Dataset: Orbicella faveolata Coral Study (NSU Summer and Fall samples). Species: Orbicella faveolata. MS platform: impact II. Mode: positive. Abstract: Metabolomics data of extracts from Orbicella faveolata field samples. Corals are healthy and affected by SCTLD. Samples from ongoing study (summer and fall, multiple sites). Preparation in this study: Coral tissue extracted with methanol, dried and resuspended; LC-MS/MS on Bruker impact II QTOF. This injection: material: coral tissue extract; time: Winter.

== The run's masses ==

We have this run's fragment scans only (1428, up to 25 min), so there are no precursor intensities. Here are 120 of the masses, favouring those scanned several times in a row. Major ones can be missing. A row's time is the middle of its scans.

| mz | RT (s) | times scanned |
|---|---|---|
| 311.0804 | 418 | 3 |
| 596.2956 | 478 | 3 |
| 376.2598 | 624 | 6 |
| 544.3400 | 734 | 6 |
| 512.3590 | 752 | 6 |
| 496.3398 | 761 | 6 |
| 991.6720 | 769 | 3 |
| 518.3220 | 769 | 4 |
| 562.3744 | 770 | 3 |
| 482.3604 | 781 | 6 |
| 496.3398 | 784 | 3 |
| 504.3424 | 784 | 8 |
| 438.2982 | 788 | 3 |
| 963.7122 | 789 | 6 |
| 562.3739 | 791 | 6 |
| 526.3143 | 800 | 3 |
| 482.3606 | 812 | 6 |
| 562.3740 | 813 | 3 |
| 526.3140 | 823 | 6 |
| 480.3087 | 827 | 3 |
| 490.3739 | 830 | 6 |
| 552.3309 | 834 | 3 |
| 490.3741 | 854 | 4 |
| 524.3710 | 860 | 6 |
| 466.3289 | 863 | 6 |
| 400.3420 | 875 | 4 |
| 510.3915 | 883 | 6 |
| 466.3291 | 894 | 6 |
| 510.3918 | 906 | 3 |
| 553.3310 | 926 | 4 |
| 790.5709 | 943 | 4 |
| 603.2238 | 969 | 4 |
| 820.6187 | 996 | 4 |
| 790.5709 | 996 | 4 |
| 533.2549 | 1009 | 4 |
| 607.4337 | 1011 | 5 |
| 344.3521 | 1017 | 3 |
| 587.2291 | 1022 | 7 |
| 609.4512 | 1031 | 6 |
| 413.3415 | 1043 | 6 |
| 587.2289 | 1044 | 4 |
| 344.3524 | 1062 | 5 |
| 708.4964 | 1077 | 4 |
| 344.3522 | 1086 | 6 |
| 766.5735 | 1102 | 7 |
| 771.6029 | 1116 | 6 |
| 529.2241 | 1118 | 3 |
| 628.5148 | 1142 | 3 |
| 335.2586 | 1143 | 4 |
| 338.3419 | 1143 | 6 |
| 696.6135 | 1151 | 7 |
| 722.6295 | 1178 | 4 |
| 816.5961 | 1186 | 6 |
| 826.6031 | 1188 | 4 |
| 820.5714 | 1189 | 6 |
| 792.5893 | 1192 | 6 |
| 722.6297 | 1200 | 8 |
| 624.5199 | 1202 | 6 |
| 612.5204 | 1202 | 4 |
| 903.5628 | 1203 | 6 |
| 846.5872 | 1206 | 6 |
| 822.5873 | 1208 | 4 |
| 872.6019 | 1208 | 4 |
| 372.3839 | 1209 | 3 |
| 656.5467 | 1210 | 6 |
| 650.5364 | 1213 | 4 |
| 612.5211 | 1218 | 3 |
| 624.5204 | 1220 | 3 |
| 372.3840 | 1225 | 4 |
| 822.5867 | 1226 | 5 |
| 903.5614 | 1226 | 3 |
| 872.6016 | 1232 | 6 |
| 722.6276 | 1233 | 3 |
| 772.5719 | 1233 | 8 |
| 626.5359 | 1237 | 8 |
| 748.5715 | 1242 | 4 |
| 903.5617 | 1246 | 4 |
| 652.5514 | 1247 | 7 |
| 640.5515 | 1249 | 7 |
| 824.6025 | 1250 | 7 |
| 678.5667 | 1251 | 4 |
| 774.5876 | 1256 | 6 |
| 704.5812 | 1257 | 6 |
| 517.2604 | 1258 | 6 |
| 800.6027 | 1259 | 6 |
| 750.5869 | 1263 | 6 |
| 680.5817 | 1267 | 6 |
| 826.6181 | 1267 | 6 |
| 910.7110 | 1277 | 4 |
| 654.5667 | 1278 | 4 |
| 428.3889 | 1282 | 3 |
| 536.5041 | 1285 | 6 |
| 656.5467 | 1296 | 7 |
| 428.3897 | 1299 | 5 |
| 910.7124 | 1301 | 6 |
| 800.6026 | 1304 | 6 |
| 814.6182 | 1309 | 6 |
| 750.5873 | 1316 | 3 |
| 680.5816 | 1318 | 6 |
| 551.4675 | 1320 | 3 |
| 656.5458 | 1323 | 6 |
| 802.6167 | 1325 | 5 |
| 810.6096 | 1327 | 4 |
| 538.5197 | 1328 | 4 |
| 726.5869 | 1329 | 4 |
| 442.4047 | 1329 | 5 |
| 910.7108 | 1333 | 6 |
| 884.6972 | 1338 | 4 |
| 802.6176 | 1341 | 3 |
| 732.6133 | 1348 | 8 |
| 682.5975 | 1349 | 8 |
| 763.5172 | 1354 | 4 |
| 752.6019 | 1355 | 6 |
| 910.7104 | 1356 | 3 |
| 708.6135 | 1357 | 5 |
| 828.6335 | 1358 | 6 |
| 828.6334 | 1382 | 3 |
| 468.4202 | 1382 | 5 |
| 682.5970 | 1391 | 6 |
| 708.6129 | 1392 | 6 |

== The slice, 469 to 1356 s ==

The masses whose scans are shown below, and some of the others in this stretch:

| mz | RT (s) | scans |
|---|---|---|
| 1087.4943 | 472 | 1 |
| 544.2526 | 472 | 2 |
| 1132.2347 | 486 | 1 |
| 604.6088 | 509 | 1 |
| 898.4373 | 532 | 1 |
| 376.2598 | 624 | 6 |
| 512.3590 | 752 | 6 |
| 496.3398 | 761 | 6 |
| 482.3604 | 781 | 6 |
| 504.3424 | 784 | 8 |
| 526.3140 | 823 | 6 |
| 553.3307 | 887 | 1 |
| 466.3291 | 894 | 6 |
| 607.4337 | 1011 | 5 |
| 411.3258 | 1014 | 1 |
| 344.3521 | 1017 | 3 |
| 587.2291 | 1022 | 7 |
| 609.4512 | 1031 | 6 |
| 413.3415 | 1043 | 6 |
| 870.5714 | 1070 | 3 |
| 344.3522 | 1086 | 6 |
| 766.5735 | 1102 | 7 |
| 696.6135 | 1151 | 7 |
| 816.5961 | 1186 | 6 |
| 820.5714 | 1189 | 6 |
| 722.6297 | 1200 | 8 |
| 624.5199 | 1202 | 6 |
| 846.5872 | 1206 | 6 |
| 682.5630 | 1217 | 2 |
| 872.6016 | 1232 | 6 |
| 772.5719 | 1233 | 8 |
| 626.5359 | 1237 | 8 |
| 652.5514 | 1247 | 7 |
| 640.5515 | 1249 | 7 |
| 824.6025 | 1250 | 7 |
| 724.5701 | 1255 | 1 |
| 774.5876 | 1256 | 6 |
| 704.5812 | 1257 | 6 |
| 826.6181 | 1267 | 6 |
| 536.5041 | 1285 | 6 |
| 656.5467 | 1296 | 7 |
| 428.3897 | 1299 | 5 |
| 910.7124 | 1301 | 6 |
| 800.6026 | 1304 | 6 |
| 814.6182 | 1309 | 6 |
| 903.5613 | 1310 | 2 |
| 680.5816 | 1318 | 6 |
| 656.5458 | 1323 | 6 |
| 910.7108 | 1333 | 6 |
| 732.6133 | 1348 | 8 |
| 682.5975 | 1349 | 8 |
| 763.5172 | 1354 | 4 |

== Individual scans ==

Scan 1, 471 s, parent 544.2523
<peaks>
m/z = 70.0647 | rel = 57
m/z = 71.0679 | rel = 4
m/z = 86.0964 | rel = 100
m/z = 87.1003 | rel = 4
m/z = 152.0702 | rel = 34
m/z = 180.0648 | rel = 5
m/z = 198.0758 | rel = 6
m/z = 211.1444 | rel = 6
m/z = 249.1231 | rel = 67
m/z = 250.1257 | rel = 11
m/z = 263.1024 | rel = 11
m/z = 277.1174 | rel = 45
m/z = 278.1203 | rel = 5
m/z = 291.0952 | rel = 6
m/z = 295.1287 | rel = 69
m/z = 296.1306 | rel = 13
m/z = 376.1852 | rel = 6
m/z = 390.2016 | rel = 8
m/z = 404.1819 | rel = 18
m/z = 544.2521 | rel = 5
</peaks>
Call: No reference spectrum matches. Formula: undetermined. Fragments with one fitting formula: 86.0964 C5H12N+, 70.0647 C4H8N+. Possible markers: 86.0964 (leucine or isoleucine immonium), 70.0647 (proline immonium).

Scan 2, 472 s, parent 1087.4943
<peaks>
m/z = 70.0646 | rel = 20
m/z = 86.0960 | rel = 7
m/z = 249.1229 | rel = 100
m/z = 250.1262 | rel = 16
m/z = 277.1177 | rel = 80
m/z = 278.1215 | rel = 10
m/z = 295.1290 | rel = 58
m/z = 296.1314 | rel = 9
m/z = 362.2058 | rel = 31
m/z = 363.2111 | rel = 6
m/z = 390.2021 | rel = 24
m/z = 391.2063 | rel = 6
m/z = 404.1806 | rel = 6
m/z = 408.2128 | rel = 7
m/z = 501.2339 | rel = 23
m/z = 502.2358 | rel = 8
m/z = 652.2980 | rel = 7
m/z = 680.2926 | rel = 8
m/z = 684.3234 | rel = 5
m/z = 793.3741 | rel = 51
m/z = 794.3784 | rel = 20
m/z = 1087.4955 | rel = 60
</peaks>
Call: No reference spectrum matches. Formula: undetermined. Fragments with one fitting formula: 86.0960 C5H12N+, 70.0646 C4H8N+. Possible markers: 70.0646 (proline immonium).

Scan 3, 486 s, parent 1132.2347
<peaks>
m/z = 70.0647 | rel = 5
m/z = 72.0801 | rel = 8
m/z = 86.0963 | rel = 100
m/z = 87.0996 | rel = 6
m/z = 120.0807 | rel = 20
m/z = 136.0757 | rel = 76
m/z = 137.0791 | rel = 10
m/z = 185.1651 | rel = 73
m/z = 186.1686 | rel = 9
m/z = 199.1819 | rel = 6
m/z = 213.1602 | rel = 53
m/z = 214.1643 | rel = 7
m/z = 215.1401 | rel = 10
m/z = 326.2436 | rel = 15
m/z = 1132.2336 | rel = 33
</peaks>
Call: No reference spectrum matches. Formula: undetermined. Fragments with one fitting formula: 136.0757 C8H10NO+, 120.0807 C8H10N+, 86.0963 C5H12N+, 72.0801 C4H10N+, 70.0647 C4H8N+. Possible markers: 136.0757 (tyrosine immonium), 120.0807 (phenylalanine immonium), 86.0963 (leucine or isoleucine immonium).

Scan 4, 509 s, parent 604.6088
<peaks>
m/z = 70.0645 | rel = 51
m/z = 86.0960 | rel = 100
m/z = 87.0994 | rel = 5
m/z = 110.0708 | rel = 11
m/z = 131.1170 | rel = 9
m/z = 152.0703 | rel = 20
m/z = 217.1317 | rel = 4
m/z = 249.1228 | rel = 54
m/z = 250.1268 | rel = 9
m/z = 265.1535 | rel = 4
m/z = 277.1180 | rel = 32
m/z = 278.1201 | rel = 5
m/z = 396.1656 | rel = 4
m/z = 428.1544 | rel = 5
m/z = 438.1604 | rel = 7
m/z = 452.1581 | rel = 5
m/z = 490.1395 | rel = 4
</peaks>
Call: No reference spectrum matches. Formula: undetermined. Fragments with one fitting formula: 110.0708 C5H8N3+, 86.0960 C5H12N+, 70.0645 C4H8N+. Possible markers: 86.0960 (leucine or isoleucine immonium), 70.0645 (proline immonium).

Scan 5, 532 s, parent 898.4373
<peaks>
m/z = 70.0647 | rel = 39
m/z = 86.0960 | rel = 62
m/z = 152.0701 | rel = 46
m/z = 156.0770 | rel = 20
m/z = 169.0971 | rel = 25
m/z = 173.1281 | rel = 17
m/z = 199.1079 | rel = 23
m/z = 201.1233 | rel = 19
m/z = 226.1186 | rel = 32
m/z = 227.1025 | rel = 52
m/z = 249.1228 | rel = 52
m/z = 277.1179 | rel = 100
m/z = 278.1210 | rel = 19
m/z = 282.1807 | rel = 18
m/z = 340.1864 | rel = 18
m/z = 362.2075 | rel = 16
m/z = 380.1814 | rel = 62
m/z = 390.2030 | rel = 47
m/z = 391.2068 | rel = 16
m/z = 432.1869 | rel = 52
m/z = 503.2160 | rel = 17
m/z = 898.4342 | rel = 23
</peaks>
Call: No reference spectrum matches. Formula: undetermined. Fragments with one fitting formula: 169.0971 C8H13N2O2+, 156.0770 C6H10N3O2+, 86.0960 C5H12N+, 70.0647 C4H8N+. Possible markers: 86.0960 (leucine or isoleucine immonium), 70.0647 (proline immonium).

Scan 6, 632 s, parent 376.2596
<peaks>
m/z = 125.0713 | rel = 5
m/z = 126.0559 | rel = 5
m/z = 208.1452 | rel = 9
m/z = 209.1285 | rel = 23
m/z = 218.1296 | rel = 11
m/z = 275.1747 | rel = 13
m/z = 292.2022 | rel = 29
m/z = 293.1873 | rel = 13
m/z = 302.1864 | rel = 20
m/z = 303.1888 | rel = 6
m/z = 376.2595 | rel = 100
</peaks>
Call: [M+H]+ of C21H33N3O3, probably CC(C)(C)C(=O)Nc1cc(NC(=O)C(C)(C)C)cc(NC(=O)C(C)(C)C)c1. Confidence 0.71. Class: Benzene and substituted derivatives.
Possible structures for C21H33N3O3 [M+H]+ (probability): CC(C)(C)C(=O)Nc1cc(NC(=O)C(C)(C)C)cc(NC(=O)C(C)(C)C)c1: 0.71; none of these: 0.29
Peaks: 125.0713 C6H9N2O+; 126.0559 C6H8NO2+; 208.1452 C11H18N3O+; 209.1285 C11H17N2O2+; 218.1296 C12H16N3O+; 275.1747 C16H23N2O2+ from *c1cc(NC(=O)C(C)(C)C)cc(NC(=O)C(C)(C)C)c1; 292.2022 C16H26N3O2+ from *Nc1cc(NC(=O)C(C)(C)C)cc(NC(=O)C(C)(C)C)c1; 293.1873 C16H25N2O3+ (C5H9N lost); 302.1864 C17H24N3O2+ (C4H10O lost); 376.2595 C21H34N3O3+ precursor

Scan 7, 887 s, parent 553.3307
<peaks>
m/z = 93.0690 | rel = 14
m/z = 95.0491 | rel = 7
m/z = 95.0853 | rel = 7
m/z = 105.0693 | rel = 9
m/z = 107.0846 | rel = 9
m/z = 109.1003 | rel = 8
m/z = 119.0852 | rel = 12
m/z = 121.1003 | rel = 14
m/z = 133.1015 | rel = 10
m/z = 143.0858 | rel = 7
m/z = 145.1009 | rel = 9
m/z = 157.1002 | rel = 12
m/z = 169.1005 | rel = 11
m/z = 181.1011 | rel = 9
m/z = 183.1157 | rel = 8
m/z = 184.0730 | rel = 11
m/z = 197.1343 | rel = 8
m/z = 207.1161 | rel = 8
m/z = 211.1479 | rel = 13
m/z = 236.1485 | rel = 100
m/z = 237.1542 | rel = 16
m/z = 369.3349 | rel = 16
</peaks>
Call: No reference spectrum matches. Formula: undetermined. Fragments with one fitting formula: 145.1009 C11H13+, 143.0858 C11H11+, 133.1015 C10H13+, 119.0852 C9H11+, 105.0693 C8H9+, 95.0853 C7H11+, 95.0491 C6H7O+.

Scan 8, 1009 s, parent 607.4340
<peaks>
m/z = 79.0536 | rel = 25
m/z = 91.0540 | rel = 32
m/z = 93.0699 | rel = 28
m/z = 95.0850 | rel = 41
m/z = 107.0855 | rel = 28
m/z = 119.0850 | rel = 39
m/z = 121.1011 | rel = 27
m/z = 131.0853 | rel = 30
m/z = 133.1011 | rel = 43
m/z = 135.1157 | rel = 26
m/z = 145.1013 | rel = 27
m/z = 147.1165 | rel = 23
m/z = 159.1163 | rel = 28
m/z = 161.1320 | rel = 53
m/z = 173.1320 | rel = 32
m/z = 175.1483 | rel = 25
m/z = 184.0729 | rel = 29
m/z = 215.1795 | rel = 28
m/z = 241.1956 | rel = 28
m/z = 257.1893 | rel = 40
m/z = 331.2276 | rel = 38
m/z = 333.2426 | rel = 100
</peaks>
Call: Tentative composition C39H59O5+.
Peaks: 79.0536 C6H7+; 91.0540 C7H7+; 93.0699 C7H9+; 95.0850 C7H11+; 107.0855 C8H11+; 119.0850 C9H11+; 121.1011 C9H13+; 131.0853 C10H11+; 133.1011 C10H13+; 145.1013 C11H13+; 147.1165 C11H15+; 159.1163 C12H15+; 161.1320 C12H17+; 173.1320 C13H17+; 175.1483 C13H19+; 215.1795 C16H23+; 241.1956 C18H25+; 257.1893 C18H25O+; 331.2276 C21H31O3+; 333.2426 C21H33O3+

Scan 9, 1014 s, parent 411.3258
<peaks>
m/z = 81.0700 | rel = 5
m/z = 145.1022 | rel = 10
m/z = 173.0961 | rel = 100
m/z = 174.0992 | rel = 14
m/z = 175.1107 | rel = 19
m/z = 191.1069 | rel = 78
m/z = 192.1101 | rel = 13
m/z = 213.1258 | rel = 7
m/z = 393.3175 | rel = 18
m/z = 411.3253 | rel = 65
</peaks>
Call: Composition C28H43O2+; not identified further. Confidence 0.98. Class: Steroids and steroid derivatives. This scan alone may not settle the call.
Possible structures (probability): Ergosterol peroxide, CC(C)C(C)C=CC(C)C1CCC2C1(C)CCC1C23C=CC2(CC(O)CCC12C)OO3 as [M+H-H2O]+: 0.23; C=C(CCC(C)C1CCC2C3=C(CCC21C)C1(C)CCC(O)CC1=CC3=O)C(C)C as [M+H]+ (in silico): 0.11; none of these: 0.66
Peaks: 81.0700 C6H9+; 145.1022 C11H13+; 173.0961 C12H13O+; 191.1069 C12H15O2+; 411.3253 C28H43O2+ precursor

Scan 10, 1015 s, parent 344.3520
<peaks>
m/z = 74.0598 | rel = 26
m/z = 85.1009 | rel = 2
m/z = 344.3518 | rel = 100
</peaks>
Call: C21H46NO2+; most likely C21H45NO2 as [M+H]+. No structure assigned. Confidence 0.99.
Possible structures for C21H45NO2 [M+H]+ (probability): 1-amino-3-octadecoxypropan-2-ol, CCCCCCCCCCCCCCCCCCOCC(O)CN: 0.11; 2-amino-3-octadecoxypropan-1-ol, CCCCCCCCCCCCCCCCCCOCC(N)CO: 0.04; none of these: 0.85
Peaks: 74.0598 C3H8NO+; 85.1009 C6H13+; 344.3518 C21H46NO2+ precursor

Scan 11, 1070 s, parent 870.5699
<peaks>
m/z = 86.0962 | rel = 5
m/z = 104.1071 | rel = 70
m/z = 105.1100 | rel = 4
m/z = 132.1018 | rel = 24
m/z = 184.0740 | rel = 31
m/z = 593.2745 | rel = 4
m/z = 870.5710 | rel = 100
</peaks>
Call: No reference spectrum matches. Formula: undetermined. Fragments with one fitting formula: 132.1018 C6H14NO2+, 104.1071 C5H14NO+, 86.0962 C5H12N+. Possible markers: 104.1071 (choline).

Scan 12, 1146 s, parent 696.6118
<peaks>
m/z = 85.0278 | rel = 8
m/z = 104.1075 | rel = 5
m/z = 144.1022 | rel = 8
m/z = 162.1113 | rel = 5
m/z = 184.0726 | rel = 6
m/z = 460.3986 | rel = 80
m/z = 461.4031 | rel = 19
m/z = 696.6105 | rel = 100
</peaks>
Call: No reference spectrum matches. Tentative formulas, best first: C42H82NO6+ 0.47. Fragments with one fitting formula: 144.1022 C7H14NO2+, 104.1075 C5H14NO+, 85.0278 C4H5O2+.

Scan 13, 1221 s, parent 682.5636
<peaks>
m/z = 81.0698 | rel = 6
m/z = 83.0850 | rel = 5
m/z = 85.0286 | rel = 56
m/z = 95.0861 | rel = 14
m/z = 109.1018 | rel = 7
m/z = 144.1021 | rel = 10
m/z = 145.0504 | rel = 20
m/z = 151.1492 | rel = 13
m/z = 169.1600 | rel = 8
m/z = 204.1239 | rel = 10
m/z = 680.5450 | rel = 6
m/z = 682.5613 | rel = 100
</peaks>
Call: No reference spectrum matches. Formula: undetermined. Fragments with one fitting formula: 144.1021 C7H14NO2+, 109.1018 C8H13+, 95.0861 C7H11+, 85.0286 C4H5O2+, 83.0850 C6H11+, 81.0698 C6H9+.

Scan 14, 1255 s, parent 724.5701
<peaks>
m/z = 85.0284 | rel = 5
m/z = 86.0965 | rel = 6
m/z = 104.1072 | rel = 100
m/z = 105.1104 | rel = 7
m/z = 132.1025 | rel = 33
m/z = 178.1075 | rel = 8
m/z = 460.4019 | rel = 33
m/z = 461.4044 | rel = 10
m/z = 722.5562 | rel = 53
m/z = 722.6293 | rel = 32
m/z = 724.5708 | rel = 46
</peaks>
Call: Tentative composition C42H78NO8+.
Peaks: 85.0284 C4H5O2+; 86.0965 C5H12N+; 104.1072 C5H14NO+; 132.1025 C6H14NO2+; 178.1075 C7H16NO4+; 460.4019 C26H54NO5+; 724.5708 C42H78NO8+ precursor

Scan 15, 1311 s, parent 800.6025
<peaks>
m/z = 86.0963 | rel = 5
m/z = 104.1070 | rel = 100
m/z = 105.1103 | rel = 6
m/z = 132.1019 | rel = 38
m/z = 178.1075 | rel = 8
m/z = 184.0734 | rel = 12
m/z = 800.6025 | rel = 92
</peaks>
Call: Tentative composition C48H82NO8+.
Peaks: 86.0963 C5H12N+; 104.1070 C5H14NO+; 132.1019 C6H14NO2+; 178.1075 C7H16NO4+; 800.6025 C48H82NO8+ precursor

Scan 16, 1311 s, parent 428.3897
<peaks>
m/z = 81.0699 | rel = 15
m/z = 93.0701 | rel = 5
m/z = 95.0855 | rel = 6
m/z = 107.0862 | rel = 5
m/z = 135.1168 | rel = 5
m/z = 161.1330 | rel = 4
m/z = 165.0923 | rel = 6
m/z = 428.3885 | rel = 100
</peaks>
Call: Tentative composition C29H50NO+. This scan alone may not settle the call. Confidence 0.64.
Peaks: 81.0699 C6H9+; 93.0701 C7H9+; 95.0855 C7H11+; 107.0862 C8H11+; 135.1168 C10H15+; 161.1330 C12H17+; 428.3885 C29H50NO+ precursor

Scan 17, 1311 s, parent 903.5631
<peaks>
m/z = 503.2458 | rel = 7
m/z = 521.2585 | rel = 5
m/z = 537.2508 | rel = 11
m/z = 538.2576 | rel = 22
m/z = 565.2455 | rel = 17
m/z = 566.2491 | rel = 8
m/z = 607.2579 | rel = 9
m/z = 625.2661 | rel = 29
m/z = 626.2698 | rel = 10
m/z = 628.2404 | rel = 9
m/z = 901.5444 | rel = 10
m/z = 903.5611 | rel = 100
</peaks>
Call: Tentatively C=Cc1c(C)c2cc3nc(c4c5nc(cc6[nH]c(cc1[nH]2)c(C)c6CC)C(C)=C5C(=O)OC4(O)C(=O)OC)C(CCC(=O)OCC=C(C)CCCC(C)CCCC(C)CCCC(C)C)C3C or a related isomer (C55H74N4O7, [M+H]+). Confidence 0.52. Class: Tetrapyrroles and derivatives.
Peaks: 521.2585 C34H35NO4+•; 537.2508 C32H33N4O4+; 565.2455 C33H33N4O5+; 607.2579 C35H35N4O6+; 625.2661 C35H37N4O7+; 903.5611 C55H75N4O7+ precursor

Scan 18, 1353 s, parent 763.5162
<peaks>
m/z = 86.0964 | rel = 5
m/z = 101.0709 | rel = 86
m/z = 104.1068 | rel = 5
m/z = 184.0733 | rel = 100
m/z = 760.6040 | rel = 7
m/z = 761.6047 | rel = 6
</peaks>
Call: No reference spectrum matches. Formula: undetermined. Fragments with one fitting formula: 104.1068 C5H14NO+, 101.0709 C4H9N2O+.

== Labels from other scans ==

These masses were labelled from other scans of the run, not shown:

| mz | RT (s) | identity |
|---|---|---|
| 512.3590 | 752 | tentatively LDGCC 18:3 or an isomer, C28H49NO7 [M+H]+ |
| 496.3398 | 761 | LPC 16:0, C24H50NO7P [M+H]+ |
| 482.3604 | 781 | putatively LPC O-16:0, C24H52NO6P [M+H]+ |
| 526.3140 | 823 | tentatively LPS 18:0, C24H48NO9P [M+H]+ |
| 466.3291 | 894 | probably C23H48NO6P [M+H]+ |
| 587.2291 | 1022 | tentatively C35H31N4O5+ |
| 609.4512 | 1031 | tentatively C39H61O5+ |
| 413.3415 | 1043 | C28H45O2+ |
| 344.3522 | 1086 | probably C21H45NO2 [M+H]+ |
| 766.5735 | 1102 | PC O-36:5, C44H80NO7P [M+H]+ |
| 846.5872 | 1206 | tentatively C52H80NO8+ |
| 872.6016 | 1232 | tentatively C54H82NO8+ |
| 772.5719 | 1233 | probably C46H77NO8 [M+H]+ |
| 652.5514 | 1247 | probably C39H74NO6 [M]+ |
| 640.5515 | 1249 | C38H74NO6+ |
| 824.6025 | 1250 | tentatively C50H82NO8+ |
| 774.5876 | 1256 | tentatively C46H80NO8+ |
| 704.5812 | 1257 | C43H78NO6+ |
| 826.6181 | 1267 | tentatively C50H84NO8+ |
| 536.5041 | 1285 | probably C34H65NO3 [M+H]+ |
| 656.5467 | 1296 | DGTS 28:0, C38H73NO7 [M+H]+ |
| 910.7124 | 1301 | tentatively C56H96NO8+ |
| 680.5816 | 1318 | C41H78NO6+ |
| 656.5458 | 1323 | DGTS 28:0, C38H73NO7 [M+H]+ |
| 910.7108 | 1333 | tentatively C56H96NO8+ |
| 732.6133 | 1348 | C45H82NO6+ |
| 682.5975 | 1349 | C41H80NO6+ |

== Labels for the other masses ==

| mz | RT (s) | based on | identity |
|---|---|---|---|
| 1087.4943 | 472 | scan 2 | no label |
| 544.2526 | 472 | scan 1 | no label |
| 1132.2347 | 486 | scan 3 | no label |
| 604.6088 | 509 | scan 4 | no label |
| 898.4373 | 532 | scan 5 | no label |
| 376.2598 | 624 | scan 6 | likely CC(C)(C)C(=O)Nc1cc(NC(=O)C(C)(C)C)cc(NC(=O)C(C)(C)C)c1, C21H33N3O3 [M+H]+, usually a lab contaminant |
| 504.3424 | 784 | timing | probably [M+Na]+ of the molecule that gives 482.3604 (putatively LPC O-16:0) |
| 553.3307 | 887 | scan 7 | no label |
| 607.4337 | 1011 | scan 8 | tentatively C39H59O5+ |
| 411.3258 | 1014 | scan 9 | probably C28H43O2+ |
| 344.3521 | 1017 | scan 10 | probably C21H45NO2 [M+H]+ |
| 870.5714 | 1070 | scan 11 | no label |
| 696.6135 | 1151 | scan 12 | no label |
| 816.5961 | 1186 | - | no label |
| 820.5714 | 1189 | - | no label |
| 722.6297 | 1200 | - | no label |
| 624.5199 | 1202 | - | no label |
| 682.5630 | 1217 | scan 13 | no label |
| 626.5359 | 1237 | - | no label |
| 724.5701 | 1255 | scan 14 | tentatively C42H78NO8+ |
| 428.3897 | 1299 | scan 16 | tentatively C29H50NO+ |
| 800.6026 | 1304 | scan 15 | tentatively C48H82NO8+ |
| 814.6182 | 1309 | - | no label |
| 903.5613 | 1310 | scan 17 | tentatively C=Cc1c(C)c2cc3nc(c4c5nc(cc6[nH]c(cc1[nH]2)c(C)c6CC)C(C)=C5C(=O)OC4(O)C(=O)OC)C(CCC(=O)OCC=C(C)CCCC(C)CCCC(C)CCCC(C)C)C3C or an isomer, C55H74N4O7 [M+H]+ |
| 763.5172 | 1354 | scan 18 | no label |

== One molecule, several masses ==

- At 781 s, 2 masses probably come from one molecule, putatively LPC O-16:0 (C24H52NO6P): 482.3604 [M+H]+ and 504.3424 [M+Na]+.